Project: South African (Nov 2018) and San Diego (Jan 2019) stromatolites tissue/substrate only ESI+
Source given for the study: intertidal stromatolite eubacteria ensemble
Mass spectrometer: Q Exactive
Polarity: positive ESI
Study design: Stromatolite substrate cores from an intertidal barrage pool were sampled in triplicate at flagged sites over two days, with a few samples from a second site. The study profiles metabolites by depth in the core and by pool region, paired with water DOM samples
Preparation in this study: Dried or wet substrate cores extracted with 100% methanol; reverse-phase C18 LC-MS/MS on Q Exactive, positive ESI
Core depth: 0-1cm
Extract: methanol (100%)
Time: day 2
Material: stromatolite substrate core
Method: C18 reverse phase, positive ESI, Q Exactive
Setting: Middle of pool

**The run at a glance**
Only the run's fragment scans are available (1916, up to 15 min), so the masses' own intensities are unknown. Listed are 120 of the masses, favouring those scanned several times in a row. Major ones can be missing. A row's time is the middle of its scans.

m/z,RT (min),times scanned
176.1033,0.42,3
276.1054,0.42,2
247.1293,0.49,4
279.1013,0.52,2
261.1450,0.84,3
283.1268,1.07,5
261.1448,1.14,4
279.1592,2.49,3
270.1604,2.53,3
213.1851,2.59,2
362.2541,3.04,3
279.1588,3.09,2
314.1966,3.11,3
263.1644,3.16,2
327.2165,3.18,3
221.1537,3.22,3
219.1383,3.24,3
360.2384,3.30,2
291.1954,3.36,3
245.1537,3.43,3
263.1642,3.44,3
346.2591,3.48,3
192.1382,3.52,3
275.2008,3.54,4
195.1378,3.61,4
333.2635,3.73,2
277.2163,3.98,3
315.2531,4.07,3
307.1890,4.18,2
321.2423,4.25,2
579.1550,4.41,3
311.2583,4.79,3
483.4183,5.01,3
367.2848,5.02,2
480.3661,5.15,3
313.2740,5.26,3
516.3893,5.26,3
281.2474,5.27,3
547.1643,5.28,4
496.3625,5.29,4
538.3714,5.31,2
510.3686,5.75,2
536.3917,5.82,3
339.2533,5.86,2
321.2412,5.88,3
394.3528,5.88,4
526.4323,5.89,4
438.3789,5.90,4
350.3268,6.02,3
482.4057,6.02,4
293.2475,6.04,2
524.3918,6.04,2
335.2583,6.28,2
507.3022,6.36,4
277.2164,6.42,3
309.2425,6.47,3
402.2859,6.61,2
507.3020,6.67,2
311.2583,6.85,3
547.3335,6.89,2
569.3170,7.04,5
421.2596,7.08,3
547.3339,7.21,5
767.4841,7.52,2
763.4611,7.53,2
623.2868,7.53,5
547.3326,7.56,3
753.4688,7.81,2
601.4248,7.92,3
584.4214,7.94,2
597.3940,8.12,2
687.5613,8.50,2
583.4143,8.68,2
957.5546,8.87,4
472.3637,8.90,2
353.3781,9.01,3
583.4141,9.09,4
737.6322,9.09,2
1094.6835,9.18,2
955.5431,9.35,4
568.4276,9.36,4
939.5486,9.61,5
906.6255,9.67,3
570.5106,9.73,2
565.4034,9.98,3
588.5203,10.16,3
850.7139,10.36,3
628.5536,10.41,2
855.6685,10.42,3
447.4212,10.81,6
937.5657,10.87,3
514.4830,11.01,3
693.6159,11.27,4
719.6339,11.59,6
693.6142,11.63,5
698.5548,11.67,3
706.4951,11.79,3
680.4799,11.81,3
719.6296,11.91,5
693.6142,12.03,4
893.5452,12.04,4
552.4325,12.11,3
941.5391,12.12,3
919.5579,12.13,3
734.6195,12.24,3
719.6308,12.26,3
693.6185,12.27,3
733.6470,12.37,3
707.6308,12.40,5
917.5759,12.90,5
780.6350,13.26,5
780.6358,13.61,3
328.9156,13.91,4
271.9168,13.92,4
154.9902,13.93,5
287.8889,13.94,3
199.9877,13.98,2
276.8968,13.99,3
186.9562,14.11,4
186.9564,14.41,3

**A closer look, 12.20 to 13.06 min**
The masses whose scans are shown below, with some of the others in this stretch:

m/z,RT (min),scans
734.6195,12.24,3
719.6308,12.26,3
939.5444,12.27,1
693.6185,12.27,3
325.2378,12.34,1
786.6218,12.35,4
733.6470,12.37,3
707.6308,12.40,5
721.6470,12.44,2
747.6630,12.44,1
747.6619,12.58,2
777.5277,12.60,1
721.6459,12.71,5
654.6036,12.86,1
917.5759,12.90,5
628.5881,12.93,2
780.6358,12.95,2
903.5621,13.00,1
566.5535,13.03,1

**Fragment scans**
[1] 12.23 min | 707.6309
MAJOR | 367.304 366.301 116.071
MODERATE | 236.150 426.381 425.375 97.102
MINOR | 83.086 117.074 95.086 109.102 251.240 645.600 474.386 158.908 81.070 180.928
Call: By mass alone: 116.071 C5H10NO2+, 109.102 C8H13+, 97.102 C7H13+, 95.086 C7H11+, 83.086 C6H11+, 81.070 C6H9+.

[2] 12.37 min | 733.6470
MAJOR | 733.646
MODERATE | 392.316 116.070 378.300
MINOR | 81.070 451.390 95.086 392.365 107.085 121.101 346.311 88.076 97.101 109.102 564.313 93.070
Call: Best ion formula, uncertain: C45H85N2O5+. Confidence 0.58.
Fragment ions: 81.070 C6H9+ | 88.076 C4H10NO+ | 93.070 C7H9+ | 95.086 C7H11+ | 97.101 C7H13+ | 107.085 C8H11+ | 109.102 C8H13+ | 116.070 C5H10NO2+ | 346.311 C23H40NO+ | 378.300 C23H40NO3+ | 392.316 C24H42NO3+ | 451.390 C27H51N2O3+ | 733.646 precursor

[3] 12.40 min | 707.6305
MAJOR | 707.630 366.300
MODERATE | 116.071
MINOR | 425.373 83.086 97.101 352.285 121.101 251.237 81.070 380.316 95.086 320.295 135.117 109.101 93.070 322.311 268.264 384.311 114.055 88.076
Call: Candidate ion formulas, none certain: C43H83N2O5+ 0.69. Assuming C43H83N2O5+: fragments: 425.373 C25H49N2O3+, 366.300 C22H40NO3+, 352.285 C21H38NO3+, 251.237 C17H31O+, 116.071 C5H10NO2+, 97.101 C7H13+, 83.086 C6H11+, 81.070 C6H9+.

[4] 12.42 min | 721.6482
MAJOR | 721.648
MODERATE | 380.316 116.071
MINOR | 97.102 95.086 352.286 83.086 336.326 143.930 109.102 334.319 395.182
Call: By mass alone: 116.071 C5H10NO2+, 109.102 C8H13+, 97.102 C7H13+, 95.086 C7H11+, 83.086 C6H11+. Candidate ion formulas, none certain: C44H85N2O5+ 0.11.

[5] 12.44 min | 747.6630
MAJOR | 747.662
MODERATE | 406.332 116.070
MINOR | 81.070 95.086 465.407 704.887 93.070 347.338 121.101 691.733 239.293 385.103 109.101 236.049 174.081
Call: By mass alone: 116.070 C5H10NO2+, 109.101 C8H13+, 95.086 C7H11+, 93.070 C7H9+, 81.070 C6H9+.

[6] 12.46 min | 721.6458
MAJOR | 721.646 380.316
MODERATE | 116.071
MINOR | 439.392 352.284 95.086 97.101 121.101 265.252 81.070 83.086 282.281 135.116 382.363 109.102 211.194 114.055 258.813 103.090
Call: Candidate ion formulas, none certain: C44H85N2O5+ 0.65. Assuming C44H85N2O5+: fragments: 380.316 C23H42NO3+, 352.284 C21H38NO3+, 265.252 C18H33O+, 116.071 C5H10NO2+, 97.101 C7H13+, 95.086 C7H11+, 83.086 C6H11+, 81.070 C6H9+.

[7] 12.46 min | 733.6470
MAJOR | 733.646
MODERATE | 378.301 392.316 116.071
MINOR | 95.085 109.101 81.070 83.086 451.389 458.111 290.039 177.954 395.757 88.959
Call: By mass alone: 116.071 C5H10NO2+, 109.101 C8H13+, 95.085 C7H11+, 83.086 C6H11+, 81.070 C6H9+. Candidate ion formulas, none certain: C45H85N2O5+ 0.25.

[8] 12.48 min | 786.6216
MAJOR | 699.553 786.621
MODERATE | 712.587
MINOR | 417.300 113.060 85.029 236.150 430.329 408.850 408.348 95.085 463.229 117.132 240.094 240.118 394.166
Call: By mass alone: 113.060 C6H9O2+, 85.029 C4H5O2+.

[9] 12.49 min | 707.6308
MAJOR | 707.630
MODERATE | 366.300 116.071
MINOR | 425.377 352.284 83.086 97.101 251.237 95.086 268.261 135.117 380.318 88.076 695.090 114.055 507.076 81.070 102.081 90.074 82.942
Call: Candidate ion formulas, none certain: C43H83N2O5+ 0.71. Assuming C43H83N2O5+: fragments: 366.300 C22H40NO3+, 352.284 C21H38NO3+, 251.237 C17H31O+, 116.071 C5H10NO2+, 97.101 C7H13+, 95.086 C7H11+, 83.086 C6H11+.

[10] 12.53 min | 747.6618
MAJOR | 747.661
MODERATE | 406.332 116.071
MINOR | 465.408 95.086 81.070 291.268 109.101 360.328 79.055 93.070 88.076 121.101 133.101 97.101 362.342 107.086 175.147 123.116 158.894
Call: By mass alone: 116.071 C5H10NO2+, 109.101 C8H13+, 95.086 C7H11+, 81.070 C6H9+, 79.055 C6H7+.

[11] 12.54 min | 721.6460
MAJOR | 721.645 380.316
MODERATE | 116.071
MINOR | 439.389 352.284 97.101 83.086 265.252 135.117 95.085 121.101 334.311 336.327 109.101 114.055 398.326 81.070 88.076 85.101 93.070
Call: Candidate ion formulas, none certain: C44H85N2O5+ 0.66. Assuming C44H85N2O5+: fragment formulas: 439.389 C26H51N2O3+, 380.316 C23H42NO3+, 352.284 C21H38NO3+, 334.311 C22H40NO+, 265.252 C18H33O+, 135.117 C10H15+, 116.071 C5H10NO2+, 97.101 C7H13+, 95.085 C7H11+, 83.086 C6H11+.

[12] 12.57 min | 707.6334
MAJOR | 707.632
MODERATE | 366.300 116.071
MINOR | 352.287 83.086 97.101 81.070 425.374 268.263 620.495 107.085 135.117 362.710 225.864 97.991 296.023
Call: By mass alone: 135.117 C10H15+, 116.071 C5H10NO2+, 107.085 C8H11+, 97.101 C7H13+, 83.086 C6H11+, 81.070 C6H9+.

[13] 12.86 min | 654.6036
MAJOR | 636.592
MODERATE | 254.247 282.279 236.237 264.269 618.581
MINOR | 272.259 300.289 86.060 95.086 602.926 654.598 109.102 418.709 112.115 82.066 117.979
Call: A weak lead: Cer 40:1;O4, C40H79NO5, [M+H]+. Confidence 0.66.
Fragment ions: 82.066 C5H8N+ | 86.060 C4H8NO+ | 95.086 C7H11+ | 109.102 C8H13+ | 236.237 C16H30N+ | 254.247 C16H32NO+ | 264.269 C18H34N+ | 272.259 C16H34NO2+ | 282.279 C18H36NO+ | 300.289 C18H38NO2+ | 618.581 C40H76NO3+ (2 H2O lost) | 636.592 C40H78NO4+ (H2O lost) | 654.598 precursor

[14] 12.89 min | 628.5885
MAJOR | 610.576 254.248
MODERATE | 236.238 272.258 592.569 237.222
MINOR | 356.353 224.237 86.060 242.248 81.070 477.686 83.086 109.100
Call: C38H78NO5+; most likely C38H77NO5 as [M+H]+. No structure assigned. Confidence 0.98.
Fragment ions: 81.070 C6H9+ | 83.086 C6H11+ | 86.060 C4H8NO+ | 109.100 C8H13+ | 224.237 C15H30N+ | 236.238 C16H30N+ | 237.222 C16H29O+ | 242.248 C15H32NO+ | 254.248 C16H32NO+ | 272.258 C16H34NO2+ | 356.353 C22H46NO2+ | 592.569 C38H74NO3+ (2 H2O lost) | 610.576 C38H76NO4+ (H2O lost)

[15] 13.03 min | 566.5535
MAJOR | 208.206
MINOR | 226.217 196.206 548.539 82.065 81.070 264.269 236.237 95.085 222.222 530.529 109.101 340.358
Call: A weak lead: Cer 36:1;O2, C36H71NO3, [M+H]+. Confidence 0.63.
Fragment ions: 82.065 C5H8N+ | 196.206 C13H26N+ | 208.206 C14H26N+ | 226.217 C14H28NO+ | 548.539 C36H70NO2+ (H2O lost)

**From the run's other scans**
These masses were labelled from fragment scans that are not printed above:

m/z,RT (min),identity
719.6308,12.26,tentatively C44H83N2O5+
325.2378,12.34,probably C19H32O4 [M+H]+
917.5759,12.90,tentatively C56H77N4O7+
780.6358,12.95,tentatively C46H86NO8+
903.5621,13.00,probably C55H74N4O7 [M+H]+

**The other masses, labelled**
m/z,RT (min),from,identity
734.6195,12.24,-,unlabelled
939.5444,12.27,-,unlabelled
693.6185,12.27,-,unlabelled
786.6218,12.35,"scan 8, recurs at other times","unlabelled (perhaps background, or a peak's tail)"
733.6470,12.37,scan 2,tentatively C45H85N2O5+
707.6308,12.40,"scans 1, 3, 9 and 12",unlabelled
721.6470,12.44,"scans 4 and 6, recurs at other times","unlabelled (perhaps background, or a peak's tail)"
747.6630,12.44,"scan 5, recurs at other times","unlabelled (perhaps background, or a peak's tail)"
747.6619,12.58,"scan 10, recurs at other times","unlabelled (perhaps background, or a peak's tail)"
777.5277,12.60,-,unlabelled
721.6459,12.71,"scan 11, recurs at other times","unlabelled (perhaps background, or a peak's tail)"
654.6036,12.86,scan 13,"tentatively Cer 40:1;O4, C40H79NO5 [M+H]+"
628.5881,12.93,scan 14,probably C38H77NO5 [M+H]+
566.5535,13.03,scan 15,"tentatively Cer 36:1;O2, C36H71NO3 [M+H]+"